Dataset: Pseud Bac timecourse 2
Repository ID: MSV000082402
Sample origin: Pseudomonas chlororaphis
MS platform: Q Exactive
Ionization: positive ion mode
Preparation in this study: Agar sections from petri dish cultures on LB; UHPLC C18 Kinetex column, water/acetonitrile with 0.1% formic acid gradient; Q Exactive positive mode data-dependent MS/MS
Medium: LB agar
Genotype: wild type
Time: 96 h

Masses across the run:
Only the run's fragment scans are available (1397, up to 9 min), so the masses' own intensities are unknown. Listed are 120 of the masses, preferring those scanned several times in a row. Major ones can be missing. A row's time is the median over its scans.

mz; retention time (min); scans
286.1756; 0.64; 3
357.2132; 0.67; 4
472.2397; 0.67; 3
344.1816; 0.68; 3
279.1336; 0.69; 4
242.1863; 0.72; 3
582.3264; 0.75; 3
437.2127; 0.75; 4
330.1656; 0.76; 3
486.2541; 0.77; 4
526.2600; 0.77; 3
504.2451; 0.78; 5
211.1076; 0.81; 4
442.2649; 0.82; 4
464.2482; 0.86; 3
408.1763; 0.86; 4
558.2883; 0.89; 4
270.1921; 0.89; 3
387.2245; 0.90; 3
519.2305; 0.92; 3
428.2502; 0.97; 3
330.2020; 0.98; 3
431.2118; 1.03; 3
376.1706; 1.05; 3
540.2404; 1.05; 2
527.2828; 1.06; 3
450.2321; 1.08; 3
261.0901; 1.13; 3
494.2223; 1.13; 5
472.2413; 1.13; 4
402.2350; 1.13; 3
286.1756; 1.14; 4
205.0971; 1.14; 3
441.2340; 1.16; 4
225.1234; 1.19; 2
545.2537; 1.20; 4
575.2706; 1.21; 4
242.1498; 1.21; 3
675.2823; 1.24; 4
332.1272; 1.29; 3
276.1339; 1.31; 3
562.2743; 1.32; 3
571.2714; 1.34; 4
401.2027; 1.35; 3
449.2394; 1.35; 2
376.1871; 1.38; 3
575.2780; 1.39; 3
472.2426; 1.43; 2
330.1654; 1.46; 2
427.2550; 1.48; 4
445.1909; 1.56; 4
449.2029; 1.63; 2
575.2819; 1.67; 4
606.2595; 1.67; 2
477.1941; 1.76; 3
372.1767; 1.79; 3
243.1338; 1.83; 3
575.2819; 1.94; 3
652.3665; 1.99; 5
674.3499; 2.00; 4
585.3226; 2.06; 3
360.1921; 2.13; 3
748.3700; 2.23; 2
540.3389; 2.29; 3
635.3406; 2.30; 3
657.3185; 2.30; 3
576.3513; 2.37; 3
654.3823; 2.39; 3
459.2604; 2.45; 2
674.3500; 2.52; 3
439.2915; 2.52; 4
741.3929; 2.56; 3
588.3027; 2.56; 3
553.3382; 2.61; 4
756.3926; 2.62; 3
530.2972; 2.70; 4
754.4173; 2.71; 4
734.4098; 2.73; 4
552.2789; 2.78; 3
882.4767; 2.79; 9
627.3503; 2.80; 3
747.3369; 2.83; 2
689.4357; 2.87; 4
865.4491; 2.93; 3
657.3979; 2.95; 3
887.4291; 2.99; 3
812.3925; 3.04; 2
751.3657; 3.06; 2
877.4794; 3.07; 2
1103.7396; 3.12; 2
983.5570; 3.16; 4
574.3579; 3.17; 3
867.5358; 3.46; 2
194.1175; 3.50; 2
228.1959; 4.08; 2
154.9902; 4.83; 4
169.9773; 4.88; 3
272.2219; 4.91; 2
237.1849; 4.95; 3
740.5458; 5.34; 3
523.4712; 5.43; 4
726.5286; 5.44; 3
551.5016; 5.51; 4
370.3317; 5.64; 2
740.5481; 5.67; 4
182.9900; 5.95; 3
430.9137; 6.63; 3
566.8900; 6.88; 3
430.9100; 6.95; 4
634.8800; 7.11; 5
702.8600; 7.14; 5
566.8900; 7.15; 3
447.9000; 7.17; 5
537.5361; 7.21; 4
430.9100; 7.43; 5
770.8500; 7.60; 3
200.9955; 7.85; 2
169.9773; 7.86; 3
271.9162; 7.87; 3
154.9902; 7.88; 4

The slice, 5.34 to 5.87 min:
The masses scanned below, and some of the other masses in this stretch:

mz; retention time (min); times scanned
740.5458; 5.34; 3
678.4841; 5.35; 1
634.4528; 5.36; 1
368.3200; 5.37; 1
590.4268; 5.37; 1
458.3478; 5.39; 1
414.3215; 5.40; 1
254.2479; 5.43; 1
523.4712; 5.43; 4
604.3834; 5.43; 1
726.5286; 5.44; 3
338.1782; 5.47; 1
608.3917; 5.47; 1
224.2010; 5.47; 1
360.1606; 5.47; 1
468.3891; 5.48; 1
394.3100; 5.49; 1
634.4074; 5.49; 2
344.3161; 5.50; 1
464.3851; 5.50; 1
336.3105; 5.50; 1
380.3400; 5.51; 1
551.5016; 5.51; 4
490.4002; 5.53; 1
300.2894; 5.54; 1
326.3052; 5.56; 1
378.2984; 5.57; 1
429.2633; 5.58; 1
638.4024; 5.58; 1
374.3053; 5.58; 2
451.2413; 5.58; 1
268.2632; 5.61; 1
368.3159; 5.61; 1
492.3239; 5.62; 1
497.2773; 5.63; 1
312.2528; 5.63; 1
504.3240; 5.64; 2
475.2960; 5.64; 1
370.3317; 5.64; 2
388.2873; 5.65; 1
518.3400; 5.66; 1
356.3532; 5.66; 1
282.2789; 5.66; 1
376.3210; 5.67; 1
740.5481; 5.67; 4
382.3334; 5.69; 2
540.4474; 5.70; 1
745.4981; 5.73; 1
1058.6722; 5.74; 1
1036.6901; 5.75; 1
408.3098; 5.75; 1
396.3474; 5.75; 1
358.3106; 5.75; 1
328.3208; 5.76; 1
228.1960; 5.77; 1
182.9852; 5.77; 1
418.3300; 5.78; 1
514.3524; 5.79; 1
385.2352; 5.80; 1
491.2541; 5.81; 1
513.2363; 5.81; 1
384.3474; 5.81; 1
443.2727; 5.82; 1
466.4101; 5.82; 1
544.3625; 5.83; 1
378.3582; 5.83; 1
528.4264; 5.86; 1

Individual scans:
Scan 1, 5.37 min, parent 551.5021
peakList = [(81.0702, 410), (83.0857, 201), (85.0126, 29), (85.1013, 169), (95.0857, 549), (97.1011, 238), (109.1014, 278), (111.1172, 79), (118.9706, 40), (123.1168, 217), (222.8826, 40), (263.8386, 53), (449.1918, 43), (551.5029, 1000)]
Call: Fragment formulas: 123.1168 C9H15+, 109.1014 C8H13+, 97.1011 C7H13+, 95.0857 C7H11+, 83.0857 C6H11+, 81.0702 C6H9+. Ion formula probably C35H67O4+. (p = 0.70) Likely class: Glycerolipids.

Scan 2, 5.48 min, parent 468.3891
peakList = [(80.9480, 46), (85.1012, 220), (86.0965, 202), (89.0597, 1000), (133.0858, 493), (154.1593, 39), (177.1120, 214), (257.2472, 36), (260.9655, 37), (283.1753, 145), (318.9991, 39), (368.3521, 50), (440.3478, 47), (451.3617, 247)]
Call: Losses from the precursor: NH3 to 451.3617. Ion formula probably C24H54NO7+. (p = 0.90)

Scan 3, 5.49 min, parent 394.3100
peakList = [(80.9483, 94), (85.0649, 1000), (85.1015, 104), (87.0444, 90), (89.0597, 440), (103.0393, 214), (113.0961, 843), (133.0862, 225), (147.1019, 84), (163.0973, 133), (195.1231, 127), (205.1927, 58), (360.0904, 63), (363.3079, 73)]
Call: Fragments with one fitting formula: 133.0862 C6H13O3+, 113.0961 C7H13O+, 103.0393 C4H7O3+, 89.0597 C4H9O2+, 85.0649 C5H9O+. Commonly read as 133.0862 (polyethylene glycol unit), 89.0597 (polyethylene glycol unit), though other structures fit. Formula: undetermined. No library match.

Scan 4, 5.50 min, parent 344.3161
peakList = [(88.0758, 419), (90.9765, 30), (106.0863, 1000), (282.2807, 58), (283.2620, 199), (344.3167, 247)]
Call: Likely N,N-bis(2-hydroxyethyl)hexadecanamide, CCCCCCCCCCCCCCCC(=O)N(CCO)CCO or a close isomer (C20H41NO3, [M+H]+). (p = 0.78) Likely class: Fatty Acyls.

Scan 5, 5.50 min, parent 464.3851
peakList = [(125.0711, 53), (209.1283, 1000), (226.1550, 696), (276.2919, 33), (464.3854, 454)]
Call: Likely formula C27H49N3O3 ([M+H]+, ion C27H50N3O3+). (p = 0.85)

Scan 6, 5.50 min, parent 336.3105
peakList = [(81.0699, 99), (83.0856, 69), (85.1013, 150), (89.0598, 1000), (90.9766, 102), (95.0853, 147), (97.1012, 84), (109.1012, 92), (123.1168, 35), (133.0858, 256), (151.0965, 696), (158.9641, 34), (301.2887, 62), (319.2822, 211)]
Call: Likely Triethylene Glycol Monododecyl Ether, CCCCCCCCCCCCOCCOCCOCCO or a close isomer (C18H38O4, [M+NH4]+). (p = 0.70) Likely class: Organooxygen compounds.

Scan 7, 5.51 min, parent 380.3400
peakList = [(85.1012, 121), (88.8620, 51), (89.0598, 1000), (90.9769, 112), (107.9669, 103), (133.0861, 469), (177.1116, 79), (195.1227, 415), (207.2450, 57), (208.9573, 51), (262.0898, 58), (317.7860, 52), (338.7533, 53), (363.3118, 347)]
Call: Fragments with one fitting formula: 133.0861 C6H13O3+, 89.0598 C4H9O2+, 85.1012 C6H13+. Commonly read as 133.0861 (polyethylene glycol unit), 89.0598 (polyethylene glycol unit), though other structures fit. Formula: undetermined. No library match.

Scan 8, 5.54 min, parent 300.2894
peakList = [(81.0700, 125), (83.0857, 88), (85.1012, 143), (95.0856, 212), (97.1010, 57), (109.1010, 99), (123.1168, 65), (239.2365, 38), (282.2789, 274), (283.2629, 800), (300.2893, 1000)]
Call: Losses from the precursor: NH3 to 283.2629, H2O to 282.2789. Assigned ions: 283.2629 C18H35O2+, 282.2789 C18H36NO+, 95.0856 C7H11+, 85.1012 C6H13+. Likely Palmitoylethanolamide, CCCCCCCCCCCCCCCC(=O)NCCO or a close isomer (C18H37NO2, [M+H]+). (p = 0.76) Likely class: Organonitrogen compounds.

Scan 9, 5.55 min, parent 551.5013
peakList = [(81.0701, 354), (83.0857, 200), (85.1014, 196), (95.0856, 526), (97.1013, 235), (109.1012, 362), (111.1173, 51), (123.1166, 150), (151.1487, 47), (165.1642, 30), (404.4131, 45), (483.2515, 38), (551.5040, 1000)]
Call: Ion formula probably C35H67O4+. (p = 0.70) Likely class: Glycerolipids.

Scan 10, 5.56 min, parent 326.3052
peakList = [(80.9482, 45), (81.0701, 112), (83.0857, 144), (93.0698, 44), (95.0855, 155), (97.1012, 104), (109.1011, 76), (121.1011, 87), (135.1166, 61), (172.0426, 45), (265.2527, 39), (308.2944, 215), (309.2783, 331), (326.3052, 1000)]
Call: Losses from the precursor: NH3 to 309.2783, H2O to 308.2944. A weak lead: NAE 18:1, C20H39NO2, [M+H]+. (p = 0.52)

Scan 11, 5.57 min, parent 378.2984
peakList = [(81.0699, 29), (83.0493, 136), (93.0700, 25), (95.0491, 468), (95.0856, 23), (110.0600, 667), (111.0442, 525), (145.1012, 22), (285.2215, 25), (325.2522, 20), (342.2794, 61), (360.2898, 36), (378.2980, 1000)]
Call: Fragments with one fitting formula: 111.0442 C6H7O2+, 110.0600 C6H8NO+, 95.0491 C6H7O+, 83.0493 C5H7O+. Formula: undetermined. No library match.

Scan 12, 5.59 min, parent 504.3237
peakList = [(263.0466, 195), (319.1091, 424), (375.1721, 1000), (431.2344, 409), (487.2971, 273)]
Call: Losses from the precursor: NH3 to 487.2971. [M+NH4]+ of C29H43O4P; best candidate, uncertain: CC(C)(C)c1cc2c(c(C(C)(C)C)c1)OP(=O)(O)Oc1c(cc(C(C)(C)C)cc1C(C)(C)C)C2. (p = 0.63).
Structure candidates for C29H43O4P [M+NH4]+, most likely first:
- CC(C)(C)c1cc2c(c(C(C)(C)C)c1)OP(=O)(O)Oc1c(cc(C(C)(C)C)cc1C(C)(C)C)C2 0.63
- other 0.37

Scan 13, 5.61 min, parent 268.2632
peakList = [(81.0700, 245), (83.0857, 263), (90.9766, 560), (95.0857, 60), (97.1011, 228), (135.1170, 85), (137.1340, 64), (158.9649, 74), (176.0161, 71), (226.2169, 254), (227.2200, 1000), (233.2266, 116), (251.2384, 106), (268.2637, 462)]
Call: Losses from the precursor: H2O + NH3 to 233.2266, C3H6 to 226.2169. Ion formula probably C17H34NO+.

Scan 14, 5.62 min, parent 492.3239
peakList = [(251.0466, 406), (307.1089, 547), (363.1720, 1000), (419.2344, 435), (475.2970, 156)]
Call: Losses from the precursor: NH3 to 475.2970. Fragments: 419.2344 C24H36O4P+, 363.1720 C20H28O4P+, 307.1089 C16H20O4P+, 251.0466 C12H12O4P+. [M+NH4]+ of C28H43O4P; best candidate, uncertain: bis(2,4-ditert-butylphenyl) hydrogen phosphate, CC(C)(C)c1ccc(OP(=O)(O)Oc2ccc(C(C)(C)C)cc2C(C)(C)C)c(C(C)(C)C)c1. (p = 0.64).
Structure candidates for C28H43O4P [M+NH4]+, most likely first:
- bis(2,4-ditert-butylphenyl) hydrogen phosphate, CC(C)(C)c1ccc(OP(=O)(O)Oc2ccc(C(C)(C)C)cc2C(C)(C)C)c(C(C)(C)C)c1 0.64
- bis(2,6-ditert-butylphenyl) hydrogen phosphate, CC(C)(C)c1cccc(C(C)(C)C)c1OP(=O)(O)Oc1c(C(C)(C)C)cccc1C(C)(C)C 0.04
- bis(3,5-ditert-butylphenyl) hydrogen phosphate, CC(C)(C)c1cc(OP(=O)(O)Oc2cc(C(C)(C)C)cc(C(C)(C)C)c2)cc(C(C)(C)C)c1 0.03
- other 0.29

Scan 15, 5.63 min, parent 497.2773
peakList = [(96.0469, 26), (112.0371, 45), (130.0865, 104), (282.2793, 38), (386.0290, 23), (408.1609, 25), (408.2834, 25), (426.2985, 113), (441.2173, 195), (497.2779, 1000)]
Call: The ion is C28H43NaO4P+. This ion alone may not settle the call.

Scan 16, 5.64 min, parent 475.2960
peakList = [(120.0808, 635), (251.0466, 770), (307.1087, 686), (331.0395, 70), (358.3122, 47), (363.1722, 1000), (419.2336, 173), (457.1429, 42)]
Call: Comes out with scan 14, and together they fit one molecule, C28H43O4P, as [M+NH4]+ there and [M+H]+ here. From this scan alone: Losses from the precursor: C4H8 to 419.2336. Fragments with one fitting formula: 120.0808 C8H10N+. Commonly read as 120.0808 (phenylalanine immonium), though other structures fit. Formula: undetermined. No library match.

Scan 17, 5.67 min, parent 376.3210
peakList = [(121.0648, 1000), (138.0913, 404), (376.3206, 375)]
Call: Likely N-[2-(4-hydroxyphenyl)ethyl]hexadecanamide, CCCCCCCCCCCCCCCC(=O)NCCc1ccc(O)cc1 or a close isomer (C24H41NO2, [M+H]+). (p = 0.85). Likely class: Phenols.
Structure candidates for C24H41NO2 [M+H]+, most likely first:
- N-[2-(4-hydroxyphenyl)ethyl]hexadecanamide, CCCCCCCCCCCCCCCC(=O)NCCc1ccc(O)cc1 0.49
- other 0.51

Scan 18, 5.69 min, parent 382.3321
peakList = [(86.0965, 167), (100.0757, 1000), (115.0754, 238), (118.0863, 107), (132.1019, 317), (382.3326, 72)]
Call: Fragments: 132.1019 C6H14NO2+, 118.0863 C5H12NO2+, 115.0754 C6H11O2+, 100.0757 C5H10NO+, 86.0965 C5H12N+. A weak lead: FA 18:1 amide of valine, C23H43NO3, [M+H]+. (p = 0.58)

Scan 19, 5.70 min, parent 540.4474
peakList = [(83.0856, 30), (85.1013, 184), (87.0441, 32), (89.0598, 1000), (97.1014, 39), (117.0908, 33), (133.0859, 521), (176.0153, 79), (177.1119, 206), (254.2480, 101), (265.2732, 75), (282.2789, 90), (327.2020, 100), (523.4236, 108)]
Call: [M+NH4]+ of C28H58O8; a weak lead is CCCCCCCCCCCCCCOCCOCCOCCOCCOCCOCCOCCO or something close to it. (p = 0.55) Likely class: Organooxygen compounds.

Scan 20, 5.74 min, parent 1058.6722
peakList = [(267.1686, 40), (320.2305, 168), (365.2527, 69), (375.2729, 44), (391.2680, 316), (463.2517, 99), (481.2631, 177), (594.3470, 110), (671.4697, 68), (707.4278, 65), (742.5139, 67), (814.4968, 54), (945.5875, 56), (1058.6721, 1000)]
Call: Likely formula C53H93N7O13 ([M+Na]+, ion C53H93N7NaO13+). (p = 0.98) Likely class: Peptidomimetics.

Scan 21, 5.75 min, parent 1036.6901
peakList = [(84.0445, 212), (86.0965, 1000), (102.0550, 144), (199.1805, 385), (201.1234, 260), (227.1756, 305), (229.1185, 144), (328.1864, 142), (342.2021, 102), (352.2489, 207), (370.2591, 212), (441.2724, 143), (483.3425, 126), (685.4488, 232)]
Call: Elutes with scan 20, and together they fit one molecule, C53H93N7O13, as [M+Na]+ there and [M+H]+ here. The ion is then C53H94N7O13+.

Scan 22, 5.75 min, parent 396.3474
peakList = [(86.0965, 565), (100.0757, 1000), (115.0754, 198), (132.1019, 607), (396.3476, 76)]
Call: Fragment formulas: 132.1019 C6H14NO2+, 100.0757 C5H10NO+. A weak lead: FA 18:1 amide of leucine, C24H45NO3, [M+H]+. (p = 0.68)

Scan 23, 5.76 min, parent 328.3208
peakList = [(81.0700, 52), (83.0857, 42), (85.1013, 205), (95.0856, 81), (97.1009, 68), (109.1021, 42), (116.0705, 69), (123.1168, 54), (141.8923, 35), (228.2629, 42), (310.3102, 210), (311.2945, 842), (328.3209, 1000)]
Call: Losses from the precursor: NH3 to 311.2945, H2O to 310.3102. Likely NAE 18:0, CCCCCCCCCCCCCCCCCC(=O)NCCO or a close isomer (C20H41NO2, [M+H]+). (p = 0.81) Likely class: Organonitrogen compounds.

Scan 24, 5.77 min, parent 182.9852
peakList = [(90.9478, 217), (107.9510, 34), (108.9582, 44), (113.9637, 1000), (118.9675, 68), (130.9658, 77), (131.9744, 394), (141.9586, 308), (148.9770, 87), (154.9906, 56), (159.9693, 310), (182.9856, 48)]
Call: Reads as inorganic or metal-containing ion. (p = 0.80)

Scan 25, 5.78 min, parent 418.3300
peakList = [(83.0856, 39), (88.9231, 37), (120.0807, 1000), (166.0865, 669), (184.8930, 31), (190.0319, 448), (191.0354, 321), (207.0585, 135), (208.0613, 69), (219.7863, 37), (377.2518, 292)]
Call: Comes out with scan 22, and together they fit one molecule, C24H45NO3, as [M+H]+ there and [M+Na]+ here. A weak lead: FA 18:1 amide of leucine, C24H45NO3, [M+Na]+. This ion alone may not settle the call. (p = 0.64)

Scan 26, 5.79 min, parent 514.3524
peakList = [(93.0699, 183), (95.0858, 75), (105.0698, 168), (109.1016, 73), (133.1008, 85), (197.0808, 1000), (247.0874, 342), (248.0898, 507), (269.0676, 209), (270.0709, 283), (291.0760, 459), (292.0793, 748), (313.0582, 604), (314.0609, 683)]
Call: Fragments with one fitting formula: 133.1008 C10H13+, 109.1016 C8H13+, 105.0698 C8H9+, 95.0858 C7H11+, 93.0699 C7H9+. Formula: undetermined. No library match.

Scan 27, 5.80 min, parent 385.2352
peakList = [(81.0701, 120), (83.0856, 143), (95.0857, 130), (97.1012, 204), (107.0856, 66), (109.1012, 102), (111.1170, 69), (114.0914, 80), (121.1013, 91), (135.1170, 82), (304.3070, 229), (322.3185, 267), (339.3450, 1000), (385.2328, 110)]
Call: Fragments with one fitting formula: 109.1012 C8H13+, 97.1012 C7H13+, 95.0857 C7H11+, 83.0856 C6H11+, 81.0701 C6H9+. Formula: undetermined. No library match.

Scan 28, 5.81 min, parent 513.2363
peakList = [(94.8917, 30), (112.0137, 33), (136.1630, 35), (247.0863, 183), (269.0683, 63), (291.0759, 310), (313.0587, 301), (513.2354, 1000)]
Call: Ion formula probably C29H34N2NaO5+. This ion alone may not settle the call. (p = 0.86)

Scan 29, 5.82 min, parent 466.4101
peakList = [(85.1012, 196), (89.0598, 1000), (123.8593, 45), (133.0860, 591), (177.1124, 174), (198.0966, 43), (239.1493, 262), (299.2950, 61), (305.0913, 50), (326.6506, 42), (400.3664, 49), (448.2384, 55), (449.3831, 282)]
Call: Losses from the precursor: NH3 to 449.3831. [M+NH4]+ of C25H52O6; a weak lead is CCCCCCCCCCCCCCCOCCOCCOCCOCCOCCO or something close to it. (p = 0.52) Likely class: Organooxygen compounds.

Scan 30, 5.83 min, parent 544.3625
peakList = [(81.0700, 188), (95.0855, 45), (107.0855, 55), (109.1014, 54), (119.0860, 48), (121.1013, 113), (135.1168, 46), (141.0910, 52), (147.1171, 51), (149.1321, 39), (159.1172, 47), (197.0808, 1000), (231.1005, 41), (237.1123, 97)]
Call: Tentative formulas, best first: C32H50NO6+ 0.84. Assuming C32H50NO6+: assigned product ions: 197.0808 C10H13O4+, 121.1013 C9H13+, 81.0700 C6H9+. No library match.

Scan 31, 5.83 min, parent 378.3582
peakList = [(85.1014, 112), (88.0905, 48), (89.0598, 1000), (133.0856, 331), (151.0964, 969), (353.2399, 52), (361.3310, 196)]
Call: Losses from the precursor: NH3 to 361.3310. [M+NH4]+ of C21H44O4; a weak lead is 2-[2-(2-pentadecoxyethoxy)ethoxy]ethanol, CCCCCCCCCCCCCCCOCCOCCOCCO or something close to it. (p = 0.66)

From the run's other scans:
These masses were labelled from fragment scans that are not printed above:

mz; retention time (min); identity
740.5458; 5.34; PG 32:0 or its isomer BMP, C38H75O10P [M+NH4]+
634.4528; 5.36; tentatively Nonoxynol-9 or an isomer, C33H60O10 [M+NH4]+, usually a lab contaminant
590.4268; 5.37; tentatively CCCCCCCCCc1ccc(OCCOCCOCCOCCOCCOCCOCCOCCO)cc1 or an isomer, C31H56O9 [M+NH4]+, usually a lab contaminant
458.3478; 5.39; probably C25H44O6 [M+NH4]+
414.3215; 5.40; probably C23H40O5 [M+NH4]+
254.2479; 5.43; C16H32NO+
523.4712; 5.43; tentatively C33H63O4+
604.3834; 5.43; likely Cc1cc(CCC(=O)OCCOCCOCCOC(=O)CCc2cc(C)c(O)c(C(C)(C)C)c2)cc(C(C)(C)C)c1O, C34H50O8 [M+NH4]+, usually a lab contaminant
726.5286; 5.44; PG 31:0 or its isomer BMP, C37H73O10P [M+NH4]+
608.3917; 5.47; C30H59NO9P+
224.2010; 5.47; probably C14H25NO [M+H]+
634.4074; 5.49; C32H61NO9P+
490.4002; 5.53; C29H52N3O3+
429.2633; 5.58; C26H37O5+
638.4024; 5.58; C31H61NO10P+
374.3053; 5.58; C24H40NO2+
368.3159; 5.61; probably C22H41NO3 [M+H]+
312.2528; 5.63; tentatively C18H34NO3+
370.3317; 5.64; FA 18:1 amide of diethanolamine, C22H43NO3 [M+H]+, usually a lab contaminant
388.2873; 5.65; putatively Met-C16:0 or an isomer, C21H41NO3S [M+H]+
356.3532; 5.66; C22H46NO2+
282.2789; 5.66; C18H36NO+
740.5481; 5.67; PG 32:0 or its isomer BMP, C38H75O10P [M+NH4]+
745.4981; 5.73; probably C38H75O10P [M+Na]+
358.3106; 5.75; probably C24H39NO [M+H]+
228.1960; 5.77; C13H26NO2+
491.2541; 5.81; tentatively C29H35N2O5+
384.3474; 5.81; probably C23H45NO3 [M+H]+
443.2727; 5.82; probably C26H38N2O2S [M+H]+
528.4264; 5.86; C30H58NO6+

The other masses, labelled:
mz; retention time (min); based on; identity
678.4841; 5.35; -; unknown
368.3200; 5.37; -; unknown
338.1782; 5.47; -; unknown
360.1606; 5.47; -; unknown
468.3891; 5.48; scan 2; tentatively C24H54NO7+
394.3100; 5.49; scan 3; unknown
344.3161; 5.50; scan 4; likely N,N-bis(2-hydroxyethyl)hexadecanamide or an isomer, C20H41NO3 [M+H]+, usually a lab contaminant
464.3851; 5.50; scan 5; probably C27H49N3O3 [M+H]+
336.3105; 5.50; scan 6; likely Triethylene Glycol Monododecyl Ether or an isomer, C18H38O4 [M+NH4]+, usually a lab contaminant
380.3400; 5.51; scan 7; unknown
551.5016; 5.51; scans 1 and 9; tentatively C35H67O4+
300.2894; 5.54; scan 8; likely Palmitoylethanolamide or an isomer, C18H37NO2 [M+H]+
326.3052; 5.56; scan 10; tentatively NAE 18:1, C20H39NO2 [M+H]+
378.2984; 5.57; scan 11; unknown
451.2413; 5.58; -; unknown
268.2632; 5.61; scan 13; tentatively C17H34NO+
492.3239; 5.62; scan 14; tentatively bis(2,4-ditert-butylphenyl) hydrogen phosphate, C28H43O4P [M+NH4]+, usually a lab contaminant
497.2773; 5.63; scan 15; probably C28H43NaO4P+
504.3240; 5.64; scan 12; tentatively CC(C)(C)c1cc2c(c(C(C)(C)C)c1)OP(=O)(O)Oc1c(cc(C(C)(C)C)cc1C(C)(C)C)C2, C29H43O4P [M+NH4]+, usually a lab contaminant
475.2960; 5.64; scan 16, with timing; probably [M+H]+ of the molecule that gives 492.3239 (C28H43O4P), usually a lab contaminant
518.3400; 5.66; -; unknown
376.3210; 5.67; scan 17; likely N-[2-(4-hydroxyphenyl)ethyl]hexadecanamide or an isomer, C24H41NO2 [M+H]+
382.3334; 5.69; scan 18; tentatively FA 18:1 amide of valine, C23H43NO3 [M+H]+
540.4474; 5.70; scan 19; tentatively CCCCCCCCCCCCCCOCCOCCOCCOCCOCCOCCOCCO or an isomer, C28H58O8 [M+NH4]+, usually a lab contaminant
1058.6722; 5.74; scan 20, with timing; probably [M+Na]+ of the molecule that gives 1036.6901 (C53H93N7O13)
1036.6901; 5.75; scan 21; probably C53H93N7O13 [M+H]+
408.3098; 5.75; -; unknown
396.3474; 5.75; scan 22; tentatively FA 18:1 amide of leucine, C24H45NO3 [M+H]+
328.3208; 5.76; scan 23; likely NAE 18:0 or an isomer, C20H41NO2 [M+H]+
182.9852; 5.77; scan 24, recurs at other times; probably an inorganic or metal-containing ion (perhaps background, or a peak's tail)
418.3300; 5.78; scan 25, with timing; probably [M+Na]+ of the molecule that gives 396.3474 (tentatively FA 18:1 amide of leucine)
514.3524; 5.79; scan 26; unknown
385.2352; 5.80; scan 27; unknown
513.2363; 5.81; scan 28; tentatively C29H34N2NaO5+
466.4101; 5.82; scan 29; tentatively CCCCCCCCCCCCCCCOCCOCCOCCOCCOCCO or an isomer, C25H52O6 [M+NH4]+, usually a lab contaminant
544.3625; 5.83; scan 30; unknown
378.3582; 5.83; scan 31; tentatively 2-[2-(2-pentadecoxyethoxy)ethoxy]ethanol or an isomer, C21H44O4 [M+NH4]+, usually a lab contaminant

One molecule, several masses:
- At 5.62 min, 2 masses probably come from one molecule, tentatively bis(2,4-ditert-butylphenyl) hydrogen phosphate (C28H43O4P), usually a lab contaminant: 492.3239 [M+NH4]+ and 475.2960 [M+H]+.
- At 5.75 min, 2 masses probably come from one molecule, C53H93N7O13: 1036.6901 [M+H]+ and 1058.6722 [M+Na]+.
- At 5.75 min, 2 masses probably come from one molecule, tentatively FA 18:1 amide of leucine (C24H45NO3): 396.3474 [M+H]+ and 418.3300 [M+Na]+.